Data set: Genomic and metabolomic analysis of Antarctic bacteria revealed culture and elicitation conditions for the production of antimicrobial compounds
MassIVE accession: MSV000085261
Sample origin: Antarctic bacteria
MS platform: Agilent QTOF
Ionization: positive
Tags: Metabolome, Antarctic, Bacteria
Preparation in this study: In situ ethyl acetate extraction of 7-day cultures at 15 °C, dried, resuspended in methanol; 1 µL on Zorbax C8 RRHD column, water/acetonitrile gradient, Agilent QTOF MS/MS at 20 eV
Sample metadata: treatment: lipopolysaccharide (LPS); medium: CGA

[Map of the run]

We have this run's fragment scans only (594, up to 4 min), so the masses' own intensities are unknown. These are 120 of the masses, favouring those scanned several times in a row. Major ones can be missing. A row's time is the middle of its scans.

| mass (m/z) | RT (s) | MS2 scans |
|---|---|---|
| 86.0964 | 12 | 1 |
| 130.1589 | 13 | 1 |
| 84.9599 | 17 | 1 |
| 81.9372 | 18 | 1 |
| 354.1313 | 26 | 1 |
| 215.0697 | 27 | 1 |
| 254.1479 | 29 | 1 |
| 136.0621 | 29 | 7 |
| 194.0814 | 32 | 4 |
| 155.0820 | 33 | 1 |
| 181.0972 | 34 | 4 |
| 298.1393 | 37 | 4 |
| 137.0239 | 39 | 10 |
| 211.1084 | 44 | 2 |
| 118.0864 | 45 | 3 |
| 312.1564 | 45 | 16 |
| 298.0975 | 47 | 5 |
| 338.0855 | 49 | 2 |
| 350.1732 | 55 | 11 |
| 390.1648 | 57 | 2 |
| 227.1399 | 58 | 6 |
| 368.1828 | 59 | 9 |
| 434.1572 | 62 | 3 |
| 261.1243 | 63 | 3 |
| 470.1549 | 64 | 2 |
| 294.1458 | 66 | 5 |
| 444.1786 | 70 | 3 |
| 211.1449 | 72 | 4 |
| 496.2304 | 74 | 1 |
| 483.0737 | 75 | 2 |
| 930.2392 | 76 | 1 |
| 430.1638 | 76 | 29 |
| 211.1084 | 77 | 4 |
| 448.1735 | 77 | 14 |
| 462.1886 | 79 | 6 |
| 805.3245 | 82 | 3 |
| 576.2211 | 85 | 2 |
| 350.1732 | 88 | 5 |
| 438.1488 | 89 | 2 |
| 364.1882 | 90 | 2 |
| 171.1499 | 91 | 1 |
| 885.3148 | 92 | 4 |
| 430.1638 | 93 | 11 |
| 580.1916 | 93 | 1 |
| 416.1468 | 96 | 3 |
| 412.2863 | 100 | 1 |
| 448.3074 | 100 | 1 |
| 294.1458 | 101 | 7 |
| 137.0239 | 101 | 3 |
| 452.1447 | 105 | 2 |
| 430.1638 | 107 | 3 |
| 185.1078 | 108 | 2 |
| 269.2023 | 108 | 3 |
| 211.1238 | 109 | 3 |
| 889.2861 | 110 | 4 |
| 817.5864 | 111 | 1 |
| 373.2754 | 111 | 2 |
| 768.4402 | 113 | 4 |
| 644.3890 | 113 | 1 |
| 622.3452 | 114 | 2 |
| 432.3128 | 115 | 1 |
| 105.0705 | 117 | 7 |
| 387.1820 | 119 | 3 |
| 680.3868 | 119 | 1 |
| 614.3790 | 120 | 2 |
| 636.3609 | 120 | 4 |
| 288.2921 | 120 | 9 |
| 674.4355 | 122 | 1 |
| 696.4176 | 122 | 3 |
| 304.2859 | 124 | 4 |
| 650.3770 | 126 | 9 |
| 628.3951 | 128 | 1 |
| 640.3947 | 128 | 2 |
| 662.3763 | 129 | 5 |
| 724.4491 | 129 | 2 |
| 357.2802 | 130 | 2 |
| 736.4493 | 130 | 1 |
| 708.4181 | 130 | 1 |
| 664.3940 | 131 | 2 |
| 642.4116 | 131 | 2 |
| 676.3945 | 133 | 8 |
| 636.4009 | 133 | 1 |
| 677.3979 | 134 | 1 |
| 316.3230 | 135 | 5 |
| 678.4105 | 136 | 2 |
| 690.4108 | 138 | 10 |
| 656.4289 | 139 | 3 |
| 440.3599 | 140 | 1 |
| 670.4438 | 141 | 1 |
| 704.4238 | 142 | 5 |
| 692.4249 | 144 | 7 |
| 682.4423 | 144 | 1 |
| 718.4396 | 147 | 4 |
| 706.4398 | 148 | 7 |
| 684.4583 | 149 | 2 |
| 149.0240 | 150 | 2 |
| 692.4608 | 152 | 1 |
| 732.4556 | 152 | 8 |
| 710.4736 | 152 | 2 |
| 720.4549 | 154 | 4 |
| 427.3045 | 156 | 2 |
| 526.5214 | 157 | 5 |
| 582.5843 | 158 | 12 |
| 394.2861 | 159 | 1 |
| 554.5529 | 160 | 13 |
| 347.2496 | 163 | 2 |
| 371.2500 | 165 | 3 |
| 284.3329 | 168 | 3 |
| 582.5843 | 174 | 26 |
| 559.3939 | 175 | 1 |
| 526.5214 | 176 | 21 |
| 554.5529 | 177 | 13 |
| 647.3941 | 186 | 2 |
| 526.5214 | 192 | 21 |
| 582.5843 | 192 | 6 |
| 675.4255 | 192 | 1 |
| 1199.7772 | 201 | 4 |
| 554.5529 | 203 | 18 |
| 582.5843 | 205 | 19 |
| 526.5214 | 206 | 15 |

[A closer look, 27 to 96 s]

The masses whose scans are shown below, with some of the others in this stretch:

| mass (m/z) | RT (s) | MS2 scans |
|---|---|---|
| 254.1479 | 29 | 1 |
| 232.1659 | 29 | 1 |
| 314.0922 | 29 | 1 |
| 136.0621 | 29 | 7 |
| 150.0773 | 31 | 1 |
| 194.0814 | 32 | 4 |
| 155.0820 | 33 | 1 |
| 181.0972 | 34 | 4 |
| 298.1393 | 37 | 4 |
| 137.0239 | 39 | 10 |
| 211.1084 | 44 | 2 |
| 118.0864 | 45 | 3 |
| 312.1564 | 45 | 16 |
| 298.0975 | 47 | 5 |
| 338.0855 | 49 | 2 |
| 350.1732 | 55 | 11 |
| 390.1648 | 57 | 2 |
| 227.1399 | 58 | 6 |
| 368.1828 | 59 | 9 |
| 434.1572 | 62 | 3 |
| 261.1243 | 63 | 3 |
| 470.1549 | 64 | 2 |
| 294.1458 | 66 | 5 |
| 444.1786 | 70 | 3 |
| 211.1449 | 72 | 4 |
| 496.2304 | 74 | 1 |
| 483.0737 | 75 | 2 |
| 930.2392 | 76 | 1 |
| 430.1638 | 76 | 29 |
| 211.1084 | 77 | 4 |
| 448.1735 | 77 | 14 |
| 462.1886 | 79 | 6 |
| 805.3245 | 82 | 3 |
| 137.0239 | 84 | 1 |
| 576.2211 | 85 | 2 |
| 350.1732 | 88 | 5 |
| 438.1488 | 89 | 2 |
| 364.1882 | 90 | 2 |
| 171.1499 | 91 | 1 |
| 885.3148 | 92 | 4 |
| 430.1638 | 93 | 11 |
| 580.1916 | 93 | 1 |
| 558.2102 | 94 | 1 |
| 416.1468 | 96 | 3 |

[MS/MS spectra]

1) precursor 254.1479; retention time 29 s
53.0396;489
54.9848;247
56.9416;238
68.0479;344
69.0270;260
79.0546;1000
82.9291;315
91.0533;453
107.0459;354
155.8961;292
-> Low-mass fragments fit 79.0546 C6H7+, 53.0396 C4H5+. Ranked ion formulas (unconfirmed): C12H20N3O3+ 0.24.

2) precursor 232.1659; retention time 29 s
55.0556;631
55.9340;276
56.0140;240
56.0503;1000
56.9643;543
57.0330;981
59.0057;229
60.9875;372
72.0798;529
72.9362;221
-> Low-mass fragments fit 72.0798 C4H10N+, 57.0330 C3H5O+, 56.0503 C3H6N+, 56.0140 C2H2NO+, 55.0556 C4H7+.

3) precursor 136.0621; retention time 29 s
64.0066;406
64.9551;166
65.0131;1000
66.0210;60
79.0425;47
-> Ion formula probably C5H6N5+.
Fragment ions: 65.0131: C3HN2+ loss of C2H5N3

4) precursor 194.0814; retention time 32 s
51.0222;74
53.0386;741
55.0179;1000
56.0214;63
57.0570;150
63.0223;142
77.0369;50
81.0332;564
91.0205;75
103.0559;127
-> Ion C10H12NO3+, likely [M+H]+ of C10H11NO3; structure open.
Possible structures for C10H11NO3 [M+H]+ (probability): N-methyl-2,3-dihydro-1,4-benzodioxine-3-carboxamide, CNC(=O)C1COc2ccccc2O1: 0.16; something else: 0.84
Fragment ions: 81.0332: C5H5O+; 77.0369: C6H5+; 63.0223: C5H3+; 55.0179: C3H3O+; 53.0386: C4H5+; 51.0222: C4H3+

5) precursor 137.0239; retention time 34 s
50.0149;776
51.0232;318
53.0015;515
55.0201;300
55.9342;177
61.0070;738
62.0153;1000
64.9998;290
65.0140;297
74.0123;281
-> Ion C7H5O3+, likely [M+H]+ of C7H4O3; structure open.
Possible structures for C7H4O3 [M+H]+ (probability): 2,5-dihydroxybicyclo[4.1.0]hepta-1,3,5-trien-7-one, O=c1c2c(O)ccc(O)c12: 0.23; 2,3-dihydroxybicyclo[4.1.0]hepta-1(6),2,4-trien-7-one, O=c1c2ccc(O)c(O)c12: 0.09; 5,6-dioxocyclohexa-1,3-diene-1-carbaldehyde, O=CC1=CC=CC(=O)C1=O: 0.09; O=Cc1ccc(O)c2c1O2: 0.06; something else: 0.53
Fragment ions: 53.0015: C3HO+ loss of C4H4O2; 51.0232: C4H3+ loss of C3H2O3

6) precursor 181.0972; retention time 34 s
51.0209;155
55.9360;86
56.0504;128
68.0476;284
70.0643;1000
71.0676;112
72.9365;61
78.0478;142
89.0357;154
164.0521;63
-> Ion formula C9H13N2O2+; adduct and structure open. This scan alone may not settle the call.
Fragment ions: 89.0357: C2H5N2O2+ loss of C7H8; 70.0643: C4H8N+; 56.0504: C3H6N+

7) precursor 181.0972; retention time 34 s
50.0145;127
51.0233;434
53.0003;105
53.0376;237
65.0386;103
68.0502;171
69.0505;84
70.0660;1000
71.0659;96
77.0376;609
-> Ion formula C9H13N2O2+; adduct and structure open. This scan alone may not settle the call.
Fragment ions: 77.0376: C6H5+; 70.0660: C4H8N+; 68.0502: C4H6N+; 65.0386: C5H5+; 53.0376: C4H5+; 51.0233: C4H3+

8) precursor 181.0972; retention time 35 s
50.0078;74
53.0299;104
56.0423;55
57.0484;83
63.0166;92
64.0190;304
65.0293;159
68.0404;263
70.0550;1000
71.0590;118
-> Ion formula probably C9H13N2O2+. This scan alone may not settle the call. Some main peaks are unassigned, so the spectrum may be mixed.

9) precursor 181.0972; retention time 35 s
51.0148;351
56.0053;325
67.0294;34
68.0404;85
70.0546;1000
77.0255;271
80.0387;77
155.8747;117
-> Ion formula probably C9H13N2O2+. This scan alone may not settle the call. Some main peaks are unassigned, so the spectrum may be mixed.

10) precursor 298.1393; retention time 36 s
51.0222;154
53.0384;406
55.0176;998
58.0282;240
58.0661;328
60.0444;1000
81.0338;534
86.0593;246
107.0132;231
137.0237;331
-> Low-mass fragments fit 86.0593 C4H8NO+, 60.0444 C2H6NO+, 58.0661 C3H8N+, 58.0282 C2H4NO+, 55.0176 C3H3O+. Ranked ion formulas (unconfirmed): C13H20N3O5+ 0.27.

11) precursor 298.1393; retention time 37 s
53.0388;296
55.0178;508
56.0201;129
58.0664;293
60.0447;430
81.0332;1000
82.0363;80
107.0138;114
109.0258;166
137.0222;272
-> Low-mass fragments fit 60.0447 C2H6NO+, 58.0664 C3H8N+, 55.0178 C3H3O+, 53.0388 C4H5+. Ranked ion formulas (unconfirmed): C13H20N3O5+ 0.25.

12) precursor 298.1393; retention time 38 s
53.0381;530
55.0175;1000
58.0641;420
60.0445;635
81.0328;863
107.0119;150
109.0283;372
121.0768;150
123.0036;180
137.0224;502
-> Low-mass fragments fit 60.0445 C2H6NO+, 58.0641 C3H8N+, 55.0175 C3H3O+. Ranked ion formulas (unconfirmed): C13H20N3O5+ 0.33.

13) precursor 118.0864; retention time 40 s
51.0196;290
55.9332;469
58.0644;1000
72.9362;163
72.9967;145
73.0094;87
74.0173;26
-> Ion formula probably C5H12NO2+. Some main peaks are unassigned, so the spectrum may be mixed.

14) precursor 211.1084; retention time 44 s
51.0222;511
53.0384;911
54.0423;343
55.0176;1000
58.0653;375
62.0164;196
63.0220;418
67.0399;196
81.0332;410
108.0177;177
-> Low-mass fragments fit 58.0653 C3H8N+, 55.0176 C3H3O+.

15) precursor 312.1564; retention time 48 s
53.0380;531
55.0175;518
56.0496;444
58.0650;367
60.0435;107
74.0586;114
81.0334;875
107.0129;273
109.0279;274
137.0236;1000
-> Low-mass fragments fit 74.0586 C3H8NO+, 60.0435 C2H6NO+, 58.0650 C3H8N+, 56.0496 C3H6N+, 55.0175 C3H3O+. Ranked ion formulas (unconfirmed): C19H22NO3+ 0.44.

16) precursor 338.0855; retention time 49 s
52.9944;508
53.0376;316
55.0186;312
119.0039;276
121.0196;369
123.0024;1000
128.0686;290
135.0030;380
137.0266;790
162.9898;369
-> Low-mass fragments fit 55.0186 C3H3O+.

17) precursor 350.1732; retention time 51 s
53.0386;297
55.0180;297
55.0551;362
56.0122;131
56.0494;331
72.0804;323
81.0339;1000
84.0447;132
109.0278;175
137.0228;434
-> Ranked ion formulas (unconfirmed): C22H24NO3+ 0.56. The first would be C22H23NO3 as [M+H]+. Under C22H24NO3+: fragments: 137.0228 C7H5O3+, 109.0278 C6H5O2+, 84.0447 C4H6NO+, 81.0339 C5H5O+, 72.0804 C4H10N+, 56.0494 C3H6N+, 56.0122 C2H2NO+, 55.0551 C4H7+, 55.0180 C3H3O+, 53.0386 C4H5+.

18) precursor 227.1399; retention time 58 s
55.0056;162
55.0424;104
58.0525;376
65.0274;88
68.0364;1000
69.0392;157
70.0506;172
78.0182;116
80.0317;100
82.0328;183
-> Ion C11H19N2O3+, likely [M+H]+ of C11H18N2O3; structure open. Class: Carboxylic acids and derivatives. This scan alone may not settle the call.
Possible structures for C11H18N2O3 [M+H]+ (probability): cyclo(L-Leu-L-4-Hyp), CC(C)CC1NC(=O)C2CC(O)CN2C1=O: 0.07; CC(C)CC1NC(=O)C2C(O)CCN2C1=O: 0.03; something else: 0.90
Fragment ions: 78.0182: CH4NO3+

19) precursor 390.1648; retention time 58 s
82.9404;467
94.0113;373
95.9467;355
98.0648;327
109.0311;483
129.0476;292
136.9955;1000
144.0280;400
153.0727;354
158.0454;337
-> Ion formula probably C17H25N3NaO6+. This ion alone may not settle the call.
Fragment ions: 158.0454: C6H8NO4+; 144.0280: C5H6NO4+; 136.9955: C3H2N2NaO3+

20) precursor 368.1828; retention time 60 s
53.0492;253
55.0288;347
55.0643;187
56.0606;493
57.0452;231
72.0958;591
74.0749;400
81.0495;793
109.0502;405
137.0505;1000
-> Ion formula probably C17H26N3O6+. This scan alone may not settle the call. Some main peaks are unassigned, so the spectrum may be mixed.

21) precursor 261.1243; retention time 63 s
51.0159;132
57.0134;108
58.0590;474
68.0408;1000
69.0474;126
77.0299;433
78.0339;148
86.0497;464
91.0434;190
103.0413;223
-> Ion formula probably C14H17N2O3+. This scan alone may not settle the call. Some main peaks are unassigned, so the spectrum may be mixed.

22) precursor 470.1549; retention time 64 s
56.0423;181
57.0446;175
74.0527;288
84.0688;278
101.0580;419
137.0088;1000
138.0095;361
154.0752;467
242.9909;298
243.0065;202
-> Low-mass fragments fit 57.0446 C2H5N2+.

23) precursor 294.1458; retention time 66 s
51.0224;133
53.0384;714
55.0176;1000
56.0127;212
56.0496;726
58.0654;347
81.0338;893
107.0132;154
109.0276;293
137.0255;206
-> Low-mass fragments fit 58.0654 C3H8N+, 56.0496 C3H6N+, 56.0127 C2H2NO+, 55.0176 C3H3O+. Ranked ion formulas (unconfirmed): C12H25NO5P+ 0.34; C11H24N3O4S+ 0.10.

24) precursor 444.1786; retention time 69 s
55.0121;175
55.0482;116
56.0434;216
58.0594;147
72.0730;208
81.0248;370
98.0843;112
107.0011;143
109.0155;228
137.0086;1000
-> Ion formula probably C22H26N3O7+. This scan alone may not settle the call.
Possible structures for C22H25N3O7 [M+H]+ (probability): Photobactin, CC1OC(c2cccc(O)c2O)=NC1C(=O)NCCCCNC(=O)c1cccc(O)c1O: 0.33; something else: 0.67
Fragment ions: 137.0086: C3H5O6+

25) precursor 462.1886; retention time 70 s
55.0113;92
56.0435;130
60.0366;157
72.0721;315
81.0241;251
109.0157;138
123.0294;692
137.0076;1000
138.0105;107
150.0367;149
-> Ion formula probably C22H28N3O8+. This scan alone may not settle the call.
Possible structures for C22H27N3O8 [M+H]+ (probability): CC(O)C(NC(=O)c1cccc(O)c1O)C(=O)NCCCCNC(=O)c1cccc(O)c1O (in silico): 0.08; CC(OC(=O)c1cccc(O)c1O)C(N)C(=O)NCCCCNC(=O)c1cccc(O)c1O (in silico): 0.03; something else: 0.89
Fragment ions: 137.0076: C3H5O6+; 123.0294: C3H7O5+

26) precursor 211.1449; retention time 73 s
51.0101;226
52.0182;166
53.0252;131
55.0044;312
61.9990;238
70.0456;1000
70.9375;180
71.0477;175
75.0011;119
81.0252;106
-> Ion formula probably C11H19N2O2+. This scan alone may not settle the call. Some main peaks are unassigned, so the spectrum may be mixed.

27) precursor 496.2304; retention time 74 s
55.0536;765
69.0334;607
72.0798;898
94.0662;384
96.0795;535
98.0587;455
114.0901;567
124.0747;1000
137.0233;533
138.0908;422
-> Low-mass fragments fit 94.0662 C6H8N+, 72.0798 C4H10N+, 55.0536 C4H7+. Ranked ion formulas (unconfirmed): C28H34NO7+ 0.29.

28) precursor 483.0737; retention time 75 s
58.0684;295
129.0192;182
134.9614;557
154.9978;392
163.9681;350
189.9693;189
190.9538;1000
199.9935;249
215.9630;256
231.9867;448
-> Likely inorganic or metal-containing ion. This scan alone may not settle the call.

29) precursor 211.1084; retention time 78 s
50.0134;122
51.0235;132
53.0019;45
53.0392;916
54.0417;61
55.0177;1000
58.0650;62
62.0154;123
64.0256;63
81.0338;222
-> Low-mass fragments fit 58.0650 C3H8N+, 55.0177 C3H3O+, 53.0392 C4H5+, 51.0235 C4H3+. Ranked ion formulas (unconfirmed): C10H15N2O3+ 0.33; C8H20O4P+ 0.21; C13H16NaO+ 0.13.

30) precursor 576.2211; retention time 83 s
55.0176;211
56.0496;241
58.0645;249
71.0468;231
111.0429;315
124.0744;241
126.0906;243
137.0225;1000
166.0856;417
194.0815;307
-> Low-mass fragments fit 58.0645 C3H8N+, 56.0496 C3H6N+, 55.0176 C3H3O+.

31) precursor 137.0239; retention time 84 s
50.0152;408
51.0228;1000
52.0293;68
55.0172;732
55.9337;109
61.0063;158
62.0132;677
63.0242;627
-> Ion C7H5O3+, likely [M+H]+ of C7H4O3; structure open.
Possible structures for C7H4O3 [M+H]+ (probability): 2,5-dihydroxybicyclo[4.1.0]hepta-1,3,5-trien-7-one, O=c1c2c(O)ccc(O)c12: 0.23; 2,3-dihydroxybicyclo[4.1.0]hepta-1(6),2,4-trien-7-one, O=c1c2ccc(O)c(O)c12: 0.09; 5,6-dioxocyclohexa-1,3-diene-1-carbaldehyde, O=CC1=CC=CC(=O)C1=O: 0.09; O=Cc1ccc(O)c2c1O2: 0.06; something else: 0.53
Fragment ions: 63.0242: C5H3+ loss of C2H2O3; 55.0172: C3H3O+ loss of C4H2O2; 51.0228: C4H3+ loss of C3H2O3

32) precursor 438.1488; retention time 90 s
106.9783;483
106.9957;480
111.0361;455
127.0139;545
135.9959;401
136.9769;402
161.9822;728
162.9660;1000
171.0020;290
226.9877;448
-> Unassigned.

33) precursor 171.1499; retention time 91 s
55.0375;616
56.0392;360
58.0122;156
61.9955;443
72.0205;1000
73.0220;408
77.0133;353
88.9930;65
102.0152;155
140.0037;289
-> Ion formula probably C9H19N2O+. This scan alone may not settle the call. Some main peaks are unassigned, so the spectrum may be mixed.

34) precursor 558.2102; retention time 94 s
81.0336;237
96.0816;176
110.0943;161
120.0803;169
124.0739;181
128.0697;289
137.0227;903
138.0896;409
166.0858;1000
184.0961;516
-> Low-mass fragments fit 96.0816 C6H10N+.

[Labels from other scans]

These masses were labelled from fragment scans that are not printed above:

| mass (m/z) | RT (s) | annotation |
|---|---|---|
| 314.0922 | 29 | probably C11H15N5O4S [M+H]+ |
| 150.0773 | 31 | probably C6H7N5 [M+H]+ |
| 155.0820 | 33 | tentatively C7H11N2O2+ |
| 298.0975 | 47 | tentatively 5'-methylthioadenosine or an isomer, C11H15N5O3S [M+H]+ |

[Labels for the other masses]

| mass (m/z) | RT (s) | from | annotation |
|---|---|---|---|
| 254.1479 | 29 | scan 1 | unassigned |
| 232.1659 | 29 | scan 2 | unassigned |
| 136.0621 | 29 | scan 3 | tentatively C5H6N5+ |
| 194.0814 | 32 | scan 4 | probably C10H11NO3 [M+H]+ |
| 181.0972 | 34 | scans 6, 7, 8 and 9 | probably C9H13N2O2+ |
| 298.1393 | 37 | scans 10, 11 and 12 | unassigned |
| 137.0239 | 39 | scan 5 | probably C7H4O3 [M+H]+ |
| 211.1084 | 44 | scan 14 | unassigned |
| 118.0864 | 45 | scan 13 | tentatively C5H12NO2+ (the spectrum may be mixed) |
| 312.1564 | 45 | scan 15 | unassigned |
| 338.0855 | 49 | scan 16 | unassigned |
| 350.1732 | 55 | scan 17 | unassigned |
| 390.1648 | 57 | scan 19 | tentatively C17H25N3NaO6+ |
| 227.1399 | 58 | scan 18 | probably C11H18N2O3 [M+H]+ |
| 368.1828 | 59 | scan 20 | tentatively C17H26N3O6+ (the spectrum may be mixed) |
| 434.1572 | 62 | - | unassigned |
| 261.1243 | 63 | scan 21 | tentatively C14H17N2O3+ (the spectrum may be mixed) |
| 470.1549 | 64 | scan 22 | unassigned |
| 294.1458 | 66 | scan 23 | unassigned |
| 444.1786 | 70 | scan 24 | tentatively C22H26N3O7+ |
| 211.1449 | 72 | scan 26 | tentatively C11H19N2O2+ (the spectrum may be mixed) |
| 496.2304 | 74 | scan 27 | unassigned |
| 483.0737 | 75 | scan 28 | probably an inorganic or metal-containing ion |
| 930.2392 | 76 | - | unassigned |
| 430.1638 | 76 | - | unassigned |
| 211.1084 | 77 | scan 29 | unassigned |
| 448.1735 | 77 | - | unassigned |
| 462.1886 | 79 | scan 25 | tentatively C22H28N3O8+ |
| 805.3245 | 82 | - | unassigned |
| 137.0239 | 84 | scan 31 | probably C7H4O3 [M+H]+ |
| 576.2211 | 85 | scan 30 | unassigned |
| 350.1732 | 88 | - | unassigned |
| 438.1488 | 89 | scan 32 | unassigned |
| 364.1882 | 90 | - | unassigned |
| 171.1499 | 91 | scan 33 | tentatively C9H19N2O+ (the spectrum may be mixed) |
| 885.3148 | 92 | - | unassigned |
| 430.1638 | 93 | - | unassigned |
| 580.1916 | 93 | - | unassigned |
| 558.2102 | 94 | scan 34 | unassigned |
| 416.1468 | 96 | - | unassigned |